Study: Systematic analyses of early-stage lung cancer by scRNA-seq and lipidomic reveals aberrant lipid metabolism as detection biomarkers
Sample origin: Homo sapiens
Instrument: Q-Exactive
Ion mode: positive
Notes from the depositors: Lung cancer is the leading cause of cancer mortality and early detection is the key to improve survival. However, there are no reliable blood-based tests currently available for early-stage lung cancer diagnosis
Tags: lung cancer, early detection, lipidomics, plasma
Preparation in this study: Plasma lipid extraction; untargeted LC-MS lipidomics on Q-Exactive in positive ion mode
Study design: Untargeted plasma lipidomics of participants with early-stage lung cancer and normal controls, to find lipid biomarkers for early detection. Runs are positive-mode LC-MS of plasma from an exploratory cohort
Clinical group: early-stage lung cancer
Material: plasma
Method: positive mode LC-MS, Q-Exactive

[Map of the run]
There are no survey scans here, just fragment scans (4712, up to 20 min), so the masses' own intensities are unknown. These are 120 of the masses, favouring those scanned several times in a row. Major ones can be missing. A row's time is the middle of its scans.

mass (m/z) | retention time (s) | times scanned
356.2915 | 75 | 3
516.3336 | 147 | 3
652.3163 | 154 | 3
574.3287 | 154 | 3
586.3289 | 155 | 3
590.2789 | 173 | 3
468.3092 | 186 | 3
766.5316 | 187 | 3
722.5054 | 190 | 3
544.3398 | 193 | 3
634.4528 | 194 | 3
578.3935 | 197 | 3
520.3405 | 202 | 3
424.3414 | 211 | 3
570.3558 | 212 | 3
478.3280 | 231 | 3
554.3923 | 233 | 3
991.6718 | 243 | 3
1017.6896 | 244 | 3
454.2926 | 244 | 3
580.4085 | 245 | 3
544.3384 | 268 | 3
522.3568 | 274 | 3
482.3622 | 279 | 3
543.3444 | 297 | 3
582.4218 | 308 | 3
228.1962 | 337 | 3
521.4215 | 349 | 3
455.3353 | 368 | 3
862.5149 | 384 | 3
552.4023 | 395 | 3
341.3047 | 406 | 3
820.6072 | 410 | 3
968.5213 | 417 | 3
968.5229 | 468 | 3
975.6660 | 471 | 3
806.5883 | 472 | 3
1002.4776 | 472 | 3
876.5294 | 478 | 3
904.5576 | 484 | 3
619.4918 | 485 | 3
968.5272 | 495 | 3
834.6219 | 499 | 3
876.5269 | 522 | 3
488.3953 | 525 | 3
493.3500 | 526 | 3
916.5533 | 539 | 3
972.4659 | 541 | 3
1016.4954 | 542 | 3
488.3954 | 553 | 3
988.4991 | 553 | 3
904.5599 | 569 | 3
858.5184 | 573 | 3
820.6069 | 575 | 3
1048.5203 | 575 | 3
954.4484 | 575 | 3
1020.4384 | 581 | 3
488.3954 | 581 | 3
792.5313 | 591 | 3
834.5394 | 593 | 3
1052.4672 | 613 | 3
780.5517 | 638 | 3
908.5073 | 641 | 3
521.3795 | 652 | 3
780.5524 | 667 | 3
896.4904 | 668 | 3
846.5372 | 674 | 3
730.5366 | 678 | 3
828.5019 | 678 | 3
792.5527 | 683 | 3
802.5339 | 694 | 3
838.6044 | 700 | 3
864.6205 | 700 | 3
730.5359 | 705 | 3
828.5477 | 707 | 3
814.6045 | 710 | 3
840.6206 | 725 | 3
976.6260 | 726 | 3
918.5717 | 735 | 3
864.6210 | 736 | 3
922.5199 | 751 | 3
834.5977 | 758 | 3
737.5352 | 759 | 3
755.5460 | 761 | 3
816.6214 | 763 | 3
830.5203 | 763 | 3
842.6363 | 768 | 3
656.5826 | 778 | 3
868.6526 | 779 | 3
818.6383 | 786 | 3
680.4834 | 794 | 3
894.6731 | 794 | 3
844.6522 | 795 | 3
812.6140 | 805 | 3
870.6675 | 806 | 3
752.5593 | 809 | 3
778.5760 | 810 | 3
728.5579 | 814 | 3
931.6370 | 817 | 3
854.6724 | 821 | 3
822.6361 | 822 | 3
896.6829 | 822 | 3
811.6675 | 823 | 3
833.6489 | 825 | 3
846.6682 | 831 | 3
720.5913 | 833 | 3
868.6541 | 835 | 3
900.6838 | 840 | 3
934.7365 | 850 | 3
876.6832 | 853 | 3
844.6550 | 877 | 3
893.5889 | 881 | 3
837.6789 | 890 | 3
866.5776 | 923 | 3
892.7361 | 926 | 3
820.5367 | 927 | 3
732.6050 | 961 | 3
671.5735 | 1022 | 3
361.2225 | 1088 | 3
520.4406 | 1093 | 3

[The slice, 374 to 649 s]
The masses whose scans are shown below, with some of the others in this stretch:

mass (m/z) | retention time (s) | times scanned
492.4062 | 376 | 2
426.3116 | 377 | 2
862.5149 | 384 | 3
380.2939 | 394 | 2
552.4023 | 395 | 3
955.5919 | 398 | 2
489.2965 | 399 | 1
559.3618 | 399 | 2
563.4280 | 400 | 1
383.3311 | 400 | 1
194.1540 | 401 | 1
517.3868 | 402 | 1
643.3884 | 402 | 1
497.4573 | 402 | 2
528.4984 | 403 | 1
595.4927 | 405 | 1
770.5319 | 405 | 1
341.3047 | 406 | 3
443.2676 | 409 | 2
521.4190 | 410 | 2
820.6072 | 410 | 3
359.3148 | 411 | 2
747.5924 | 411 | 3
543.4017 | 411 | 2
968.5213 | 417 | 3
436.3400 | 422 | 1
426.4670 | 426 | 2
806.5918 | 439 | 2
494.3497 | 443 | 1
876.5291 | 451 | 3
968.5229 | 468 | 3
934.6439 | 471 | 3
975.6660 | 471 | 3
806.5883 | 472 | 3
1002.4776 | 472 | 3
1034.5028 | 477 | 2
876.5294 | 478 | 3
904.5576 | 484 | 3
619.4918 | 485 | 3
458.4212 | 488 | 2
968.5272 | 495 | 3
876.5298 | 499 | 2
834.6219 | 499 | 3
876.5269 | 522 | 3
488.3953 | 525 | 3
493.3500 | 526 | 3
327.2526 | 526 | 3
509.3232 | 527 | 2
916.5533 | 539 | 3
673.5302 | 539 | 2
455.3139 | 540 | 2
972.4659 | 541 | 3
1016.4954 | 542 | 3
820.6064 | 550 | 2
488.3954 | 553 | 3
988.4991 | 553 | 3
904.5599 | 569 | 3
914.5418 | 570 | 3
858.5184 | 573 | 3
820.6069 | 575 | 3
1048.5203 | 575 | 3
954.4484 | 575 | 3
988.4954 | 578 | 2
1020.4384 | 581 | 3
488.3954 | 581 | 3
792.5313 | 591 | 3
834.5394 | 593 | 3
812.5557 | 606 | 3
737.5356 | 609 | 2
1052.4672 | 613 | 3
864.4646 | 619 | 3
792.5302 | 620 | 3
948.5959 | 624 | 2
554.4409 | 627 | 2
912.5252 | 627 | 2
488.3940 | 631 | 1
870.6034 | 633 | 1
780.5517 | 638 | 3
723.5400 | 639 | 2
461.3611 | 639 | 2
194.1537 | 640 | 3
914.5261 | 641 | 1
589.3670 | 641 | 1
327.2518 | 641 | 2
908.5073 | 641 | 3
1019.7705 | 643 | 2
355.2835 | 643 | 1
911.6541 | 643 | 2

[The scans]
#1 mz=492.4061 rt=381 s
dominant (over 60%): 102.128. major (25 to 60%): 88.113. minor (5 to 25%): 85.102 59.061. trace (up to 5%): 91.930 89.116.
Composition C30H54NO4+; not identified further. Estimated probability 0.97.
Assigned peaks: 85.102: C6H13+

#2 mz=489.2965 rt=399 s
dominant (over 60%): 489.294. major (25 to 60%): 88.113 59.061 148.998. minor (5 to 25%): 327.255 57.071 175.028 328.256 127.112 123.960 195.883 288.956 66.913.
Ion C23H47NaO7P+, likely [M+Na]+ of C23H47O7P; structure open.

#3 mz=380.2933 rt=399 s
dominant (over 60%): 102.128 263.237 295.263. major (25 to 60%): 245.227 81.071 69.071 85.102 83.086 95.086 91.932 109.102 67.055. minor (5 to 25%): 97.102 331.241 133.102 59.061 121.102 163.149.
Fragments with one fitting formula: 163.149 C12H19+, 133.102 C10H13+, 121.102 C9H13+, 109.102 C8H13+, 102.128 C6H16N+, 97.102 C7H13+, 95.086 C7H11+, 85.102 C6H13+, 83.086 C6H11+, 81.071 C6H9+, 69.071 C5H9+, 67.055 C5H7+, 59.061 C2H7N2+. Tentative formulas, best first: C19H43NO4P+, score 0.19.

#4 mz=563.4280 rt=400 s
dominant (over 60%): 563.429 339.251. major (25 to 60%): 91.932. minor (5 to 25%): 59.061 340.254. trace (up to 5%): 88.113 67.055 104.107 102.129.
Fragments with one fitting formula: 88.113 C5H14N+, 59.061 C2H7N2+.

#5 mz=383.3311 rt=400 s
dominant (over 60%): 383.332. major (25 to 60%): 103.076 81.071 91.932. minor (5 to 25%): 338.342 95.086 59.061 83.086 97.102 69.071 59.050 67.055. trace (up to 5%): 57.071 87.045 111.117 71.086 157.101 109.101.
Composition C27H43O+; not identified further. This scan alone may not settle the call.

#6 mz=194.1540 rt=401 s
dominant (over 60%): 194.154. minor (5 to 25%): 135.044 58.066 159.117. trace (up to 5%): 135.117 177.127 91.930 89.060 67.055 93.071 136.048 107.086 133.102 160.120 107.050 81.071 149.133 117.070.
Ion C12H20NO+, likely [M+H]+ of C12H19NO; structure open.

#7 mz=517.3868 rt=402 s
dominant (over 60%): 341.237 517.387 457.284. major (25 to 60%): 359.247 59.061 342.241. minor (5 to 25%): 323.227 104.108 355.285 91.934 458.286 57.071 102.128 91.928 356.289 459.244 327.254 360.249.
Best ion formula, uncertain: C30H54NaO5+. The call may need more than this one scan. Some main peaks are unassigned, so the spectrum may be mixed.

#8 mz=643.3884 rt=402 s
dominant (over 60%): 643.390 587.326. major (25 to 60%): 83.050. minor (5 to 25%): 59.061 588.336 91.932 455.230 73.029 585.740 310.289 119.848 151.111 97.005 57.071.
Losses from the precursor: C4H8 to 587.326. Fragments with one fitting formula: 73.029 C3H5O2+, 59.061 C2H7N2+, 57.071 C4H9+.

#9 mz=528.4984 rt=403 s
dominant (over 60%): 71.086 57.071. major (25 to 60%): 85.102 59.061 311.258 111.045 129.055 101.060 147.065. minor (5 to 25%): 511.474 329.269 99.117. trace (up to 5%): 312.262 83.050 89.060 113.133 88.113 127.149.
Ion C32H66NO4+, likely [M+NH4]+ of C32H62O4; structure open. Estimated probability 0.89.
Assigned peaks: 57.071: C4H9+ | 71.086: C5H11+ | 83.050: C5H7O+ | 85.102: C6H13+ | 99.117: C7H15+ | 101.060: C5H9O2+ | 111.045: C6H7O2+ | 113.133: C8H17+ | 129.055: C6H9O3+ | 147.065: C6H11O4+ | 329.269: C19H37O4+ | 511.474: C32H63O4+
Candidates for C32H62O4 [M+NH4]+, with the chance of each: 0.16 bis(11-methyldodecyl) hexanedioate, CC(C)CCCCCCCCCCOC(=O)CCCCC(=O)OCCCCCCCCCCC(C)C | 0.12 ditridecyl hexanedioate, CCCCCCCCCCCCCOC(=O)CCCCC(=O)OCCCCCCCCCCCCC | 0.72 other

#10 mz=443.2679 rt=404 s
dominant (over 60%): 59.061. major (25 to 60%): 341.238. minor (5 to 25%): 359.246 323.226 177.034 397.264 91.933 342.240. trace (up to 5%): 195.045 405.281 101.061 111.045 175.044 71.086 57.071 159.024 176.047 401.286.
Fragments with one fitting formula: 59.061 C2H7N2+. Tentative formulas, best first: C21H39N4O4S+, score 0.13.

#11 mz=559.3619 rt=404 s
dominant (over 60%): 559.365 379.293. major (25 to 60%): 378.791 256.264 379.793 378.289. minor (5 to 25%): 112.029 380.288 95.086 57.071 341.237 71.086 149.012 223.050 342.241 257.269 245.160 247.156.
Fragments with one fitting formula: 95.086 C7H11+, 71.086 C5H11+, 57.071 C4H9+.

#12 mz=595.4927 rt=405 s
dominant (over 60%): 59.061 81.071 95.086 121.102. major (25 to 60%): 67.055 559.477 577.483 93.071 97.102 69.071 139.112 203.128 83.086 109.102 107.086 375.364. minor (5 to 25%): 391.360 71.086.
Best ion formula, uncertain: C36H67O6+. Estimated probability 0.79.
Assigned peaks: 67.055: C5H7+ | 69.071: C5H9+ | 71.086: C5H11+ | 81.071: C6H9+ | 83.086: C6H11+ | 93.071: C7H9+ | 95.086: C7H11+ | 97.102: C7H13+ | 107.086: C8H11+ | 109.102: C8H13+ | 121.102: C9H13+ | 139.112: C9H15O+ | 203.128: C10H19O4+ | 375.364: C26H47O+ | 391.360: C26H47O2+ | 559.477: C36H63O4+ | 577.483: C36H65O5+

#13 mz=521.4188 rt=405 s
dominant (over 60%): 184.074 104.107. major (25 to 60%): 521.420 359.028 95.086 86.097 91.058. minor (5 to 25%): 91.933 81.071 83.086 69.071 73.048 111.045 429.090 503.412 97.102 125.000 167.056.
Losses from the precursor: H2O to 503.412. Fragments with one fitting formula: 104.107 C5H14NO+, 97.102 C7H13+, 95.086 C7H11+, 86.097 C5H12N+, 83.086 C6H11+, 81.071 C6H9+, 69.071 C5H9+.

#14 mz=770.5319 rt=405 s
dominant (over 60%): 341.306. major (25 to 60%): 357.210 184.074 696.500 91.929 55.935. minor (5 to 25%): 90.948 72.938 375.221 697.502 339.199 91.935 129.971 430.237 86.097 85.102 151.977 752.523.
Fragments with one fitting formula: 86.097 C5H12N+, 85.102 C6H13+.

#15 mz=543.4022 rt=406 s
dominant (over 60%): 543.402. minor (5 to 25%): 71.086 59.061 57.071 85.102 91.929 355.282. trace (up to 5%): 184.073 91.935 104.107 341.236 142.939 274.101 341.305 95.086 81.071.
Fragments with one fitting formula: 104.107 C5H14NO+, 95.086 C7H11+, 85.102 C6H13+, 81.071 C6H9+, 71.086 C5H11+, 59.061 C2H7N2+, 57.071 C4H9+.

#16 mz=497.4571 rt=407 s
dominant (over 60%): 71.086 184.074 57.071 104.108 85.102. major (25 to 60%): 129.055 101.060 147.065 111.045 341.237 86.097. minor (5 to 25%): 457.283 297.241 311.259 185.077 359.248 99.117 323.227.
Fragments with one fitting formula: 104.108 C5H14NO+, 99.117 C7H15+, 86.097 C5H12N+, 85.102 C6H13+, 71.086 C5H11+, 57.071 C4H9+.

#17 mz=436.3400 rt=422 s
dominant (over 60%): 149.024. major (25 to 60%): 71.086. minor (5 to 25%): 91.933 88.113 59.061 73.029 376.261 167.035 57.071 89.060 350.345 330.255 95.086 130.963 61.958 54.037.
Composition C26H46NO4+; not identified further. Estimated probability 0.98. Class: Benzene and substituted derivatives.
Assigned peaks: 57.071: C4H9+ | 71.086: C5H11+ | 73.029: C3H5O2+ | 95.086: C7H11+ | 149.024: C8H5O3+ | 167.035: C8H7O4+ | 350.345: C23H44NO+ | 376.261: C23H36O4+•

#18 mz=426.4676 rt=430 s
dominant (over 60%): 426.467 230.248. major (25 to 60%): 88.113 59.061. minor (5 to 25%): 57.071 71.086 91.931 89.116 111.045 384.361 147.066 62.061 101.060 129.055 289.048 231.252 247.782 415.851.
Composition C28H60NO+; not identified further. Estimated probability 0.94.
Assigned peaks: 57.071: C4H9+ | 62.061: C2H8NO+ | 71.086: C5H11+ | 88.113: C5H14N+ | 230.248: C14H32NO+ | 426.467: C28H60NO+ (precursor)

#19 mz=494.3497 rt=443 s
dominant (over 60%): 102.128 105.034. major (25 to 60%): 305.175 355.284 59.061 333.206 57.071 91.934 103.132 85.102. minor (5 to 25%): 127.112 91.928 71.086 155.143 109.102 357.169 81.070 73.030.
Composition C28H48NO6+; not identified further. Estimated probability 0.97. Class: Glycerolipids.
Assigned peaks: 57.071: C4H9+ | 71.086: C5H11+ | 73.030: C3H5O2+ | 81.070: C6H9+ | 85.102: C6H13+ | 105.034: C7H5O+ | 109.102: C8H13+ | 127.112: C8H15O+ | 305.175: C18H25O4+ | 333.206: C20H29O4+ | 355.284: C21H39O4+

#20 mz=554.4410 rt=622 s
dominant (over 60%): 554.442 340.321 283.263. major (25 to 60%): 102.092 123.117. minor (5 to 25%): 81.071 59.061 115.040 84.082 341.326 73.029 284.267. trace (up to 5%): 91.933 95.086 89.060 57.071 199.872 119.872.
Composition C32H60NO6+; not identified further. Estimated probability 0.96. Class: Fatty Acyls.
Assigned peaks: 57.071: C4H9+ | 73.029: C3H5O2+ | 81.071: C6H9+ | 84.082: C5H10N+ | 95.086: C7H11+ | 102.092: C5H12NO+ | 115.040: C5H7O3+ | 123.117: C9H15+ | 283.263: C18H35O2+ | 340.321: C21H42NO2+ | 554.442: C32H60NO6+ (precursor)

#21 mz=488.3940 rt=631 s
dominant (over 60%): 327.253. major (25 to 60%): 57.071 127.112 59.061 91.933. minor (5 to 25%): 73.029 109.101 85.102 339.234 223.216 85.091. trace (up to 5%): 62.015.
Best ion formula, uncertain: C27H54NO6+.
Assigned peaks: 57.071: C4H9+ | 73.029: C3H5O2+ | 85.102: C6H13+ | 109.101: C8H13+ | 127.112: C8H15O+ | 327.253: C19H35O4+

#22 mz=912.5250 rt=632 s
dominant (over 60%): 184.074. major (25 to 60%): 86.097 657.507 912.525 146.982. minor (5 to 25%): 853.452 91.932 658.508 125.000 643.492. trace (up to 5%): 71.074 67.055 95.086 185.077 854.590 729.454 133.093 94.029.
Losses from the precursor: C3H9N to 853.452. Fragments with one fitting formula: 86.097 C5H12N+.

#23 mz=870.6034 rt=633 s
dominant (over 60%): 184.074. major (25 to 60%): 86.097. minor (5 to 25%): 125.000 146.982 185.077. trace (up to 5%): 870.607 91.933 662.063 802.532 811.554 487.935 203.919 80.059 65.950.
Best ion formula, uncertain: C51H85NO8P+.
Assigned peaks: 86.097: C5H12N+ | 125.000: C2H6O4P+ | 870.607: C51H85NO8P+ (precursor)

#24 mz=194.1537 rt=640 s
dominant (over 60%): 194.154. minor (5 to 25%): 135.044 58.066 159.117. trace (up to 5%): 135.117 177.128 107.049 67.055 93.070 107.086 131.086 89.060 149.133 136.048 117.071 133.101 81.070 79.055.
Ion C12H20NO+, likely [M+H]+ of C12H19NO; structure open.

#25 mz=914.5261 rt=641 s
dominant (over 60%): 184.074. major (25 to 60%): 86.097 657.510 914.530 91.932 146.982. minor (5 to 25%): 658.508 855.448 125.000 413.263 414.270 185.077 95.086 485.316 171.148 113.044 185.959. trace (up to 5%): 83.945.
Fragments with one fitting formula: 95.086 C7H11+, 86.097 C5H12N+.

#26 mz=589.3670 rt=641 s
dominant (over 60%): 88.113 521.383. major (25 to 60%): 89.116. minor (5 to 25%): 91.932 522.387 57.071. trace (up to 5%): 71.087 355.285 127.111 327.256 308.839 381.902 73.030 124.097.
Fragments with one fitting formula: 88.113 C5H14N+, 57.071 C4H9+.

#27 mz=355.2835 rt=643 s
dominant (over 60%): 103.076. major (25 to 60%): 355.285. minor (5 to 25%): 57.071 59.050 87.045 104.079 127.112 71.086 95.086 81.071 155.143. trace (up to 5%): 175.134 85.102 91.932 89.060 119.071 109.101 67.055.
Composition C21H39O4+; not identified further. This scan alone may not settle the call. Estimated probability 0.93.
Assigned peaks: 57.071: C4H9+ | 59.050: C3H7O+ | 71.086: C5H11+ | 81.071: C6H9+ | 85.102: C6H13+ | 87.045: C4H7O2+ | 95.086: C7H11+ | 103.076: C5H11O2+ | 127.112: C8H15O+ | 155.143: C10H19O+ | 175.134: C9H19O3+ | 355.285: C21H39O4+ (precursor)

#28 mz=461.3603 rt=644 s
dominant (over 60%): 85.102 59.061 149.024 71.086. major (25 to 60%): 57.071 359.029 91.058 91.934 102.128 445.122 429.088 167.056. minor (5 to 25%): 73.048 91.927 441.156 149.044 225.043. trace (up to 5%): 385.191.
Ion C29H49O4+, likely [M+H]+ of C29H48O4; structure open. Some main peaks are unassigned, so the spectrum may be mixed.

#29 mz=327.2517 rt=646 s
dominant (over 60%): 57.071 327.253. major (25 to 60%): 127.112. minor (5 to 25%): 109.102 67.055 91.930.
Best ion formula, uncertain: C19H35O4+.
Assigned peaks: 57.071: C4H9+ | 67.055: C5H7+ | 109.102: C8H13+ | 127.112: C8H15O+ | 327.253: C19H35O4+ (precursor)

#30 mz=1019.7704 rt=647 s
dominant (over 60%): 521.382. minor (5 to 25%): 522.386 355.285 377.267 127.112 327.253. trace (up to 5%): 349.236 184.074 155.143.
Composition C58H108NaO12+; not identified further. Some main peaks are unassigned, so the spectrum may be mixed.

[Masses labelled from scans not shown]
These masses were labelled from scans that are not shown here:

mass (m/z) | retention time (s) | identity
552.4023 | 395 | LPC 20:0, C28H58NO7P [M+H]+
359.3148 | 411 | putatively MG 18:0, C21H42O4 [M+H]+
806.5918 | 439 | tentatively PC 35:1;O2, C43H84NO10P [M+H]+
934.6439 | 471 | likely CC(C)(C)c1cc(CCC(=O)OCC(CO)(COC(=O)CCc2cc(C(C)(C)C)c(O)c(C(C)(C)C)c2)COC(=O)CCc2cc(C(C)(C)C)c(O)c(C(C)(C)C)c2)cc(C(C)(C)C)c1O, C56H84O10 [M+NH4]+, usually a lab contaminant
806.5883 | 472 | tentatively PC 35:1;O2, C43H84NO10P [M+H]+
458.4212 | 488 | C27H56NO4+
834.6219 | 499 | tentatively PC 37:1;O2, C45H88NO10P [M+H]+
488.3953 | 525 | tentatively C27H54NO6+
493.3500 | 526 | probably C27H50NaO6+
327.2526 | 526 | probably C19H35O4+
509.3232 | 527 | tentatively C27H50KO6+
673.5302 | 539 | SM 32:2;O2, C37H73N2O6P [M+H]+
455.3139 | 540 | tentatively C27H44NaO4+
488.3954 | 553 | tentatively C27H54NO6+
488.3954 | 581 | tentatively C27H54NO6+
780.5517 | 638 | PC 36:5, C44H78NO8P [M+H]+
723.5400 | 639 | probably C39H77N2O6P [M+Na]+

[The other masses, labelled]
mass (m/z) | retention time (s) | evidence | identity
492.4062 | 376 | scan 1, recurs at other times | C30H54NO4+ (perhaps background, or a peak's tail)
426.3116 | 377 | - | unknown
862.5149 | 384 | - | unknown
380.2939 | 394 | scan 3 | unknown
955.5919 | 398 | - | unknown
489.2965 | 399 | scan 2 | probably C23H47O7P [M+Na]+
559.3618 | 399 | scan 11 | unknown
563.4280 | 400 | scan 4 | unknown
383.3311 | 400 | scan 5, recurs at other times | probably C27H43O+ (perhaps background, or a peak's tail)
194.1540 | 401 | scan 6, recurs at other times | probably C12H19NO [M+H]+ (perhaps background, or a peak's tail)
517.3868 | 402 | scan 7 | tentatively C30H54NaO5+ (the spectrum may be mixed)
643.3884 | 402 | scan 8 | unknown
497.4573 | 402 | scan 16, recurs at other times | unknown (perhaps background, or a peak's tail)
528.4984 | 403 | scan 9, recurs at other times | probably C32H62O4 [M+NH4]+ (perhaps background, or a peak's tail)
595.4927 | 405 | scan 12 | tentatively C36H67O6+
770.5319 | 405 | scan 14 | unknown
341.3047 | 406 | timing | probably [M+H-H2O]+ of the molecule that gives 359.3148 (putatively MG 18:0)
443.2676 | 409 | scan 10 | unknown
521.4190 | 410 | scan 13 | unknown
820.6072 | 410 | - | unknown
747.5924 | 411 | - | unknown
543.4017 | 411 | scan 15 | unknown
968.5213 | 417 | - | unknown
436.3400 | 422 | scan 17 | C26H46NO4+
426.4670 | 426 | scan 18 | C28H60NO+
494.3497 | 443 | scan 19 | C28H48NO6+
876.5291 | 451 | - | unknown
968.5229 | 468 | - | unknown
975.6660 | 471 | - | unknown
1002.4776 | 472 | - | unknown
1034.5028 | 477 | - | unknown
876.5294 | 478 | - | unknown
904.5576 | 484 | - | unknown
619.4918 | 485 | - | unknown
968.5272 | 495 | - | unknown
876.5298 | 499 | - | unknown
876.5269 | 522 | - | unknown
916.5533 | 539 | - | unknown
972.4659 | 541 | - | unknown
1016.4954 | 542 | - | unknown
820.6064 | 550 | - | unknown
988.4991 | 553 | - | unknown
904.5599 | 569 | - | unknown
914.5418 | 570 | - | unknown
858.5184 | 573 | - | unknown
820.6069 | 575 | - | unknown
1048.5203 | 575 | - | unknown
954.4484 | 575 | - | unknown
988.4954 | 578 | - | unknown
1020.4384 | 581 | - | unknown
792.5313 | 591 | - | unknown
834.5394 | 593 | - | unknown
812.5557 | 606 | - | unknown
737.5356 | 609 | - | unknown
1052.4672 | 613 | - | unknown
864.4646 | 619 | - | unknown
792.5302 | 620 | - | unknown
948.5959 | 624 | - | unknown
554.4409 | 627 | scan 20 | C32H60NO6+
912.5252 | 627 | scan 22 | unknown
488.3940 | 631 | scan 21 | tentatively C27H54NO6+
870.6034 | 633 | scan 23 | tentatively C51H85NO8P+
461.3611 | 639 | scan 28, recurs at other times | probably C29H48O4 [M+H]+ (the spectrum may be mixed) (perhaps background, or a peak's tail)
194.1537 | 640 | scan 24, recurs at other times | probably C12H19NO [M+H]+ (perhaps background, or a peak's tail)
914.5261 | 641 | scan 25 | unknown
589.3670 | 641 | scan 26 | unknown
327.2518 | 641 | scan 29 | tentatively C19H35O4+
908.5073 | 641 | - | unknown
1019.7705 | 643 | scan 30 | probably C58H108NaO12+ (the spectrum may be mixed)
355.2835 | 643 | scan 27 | probably C21H39O4+
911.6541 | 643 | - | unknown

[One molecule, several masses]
- At 411 s, 2 masses probably come from one molecule, putatively MG 18:0 (C21H42O4): 359.3148 [M+H]+ and 341.3047 [M+H-H2O]+.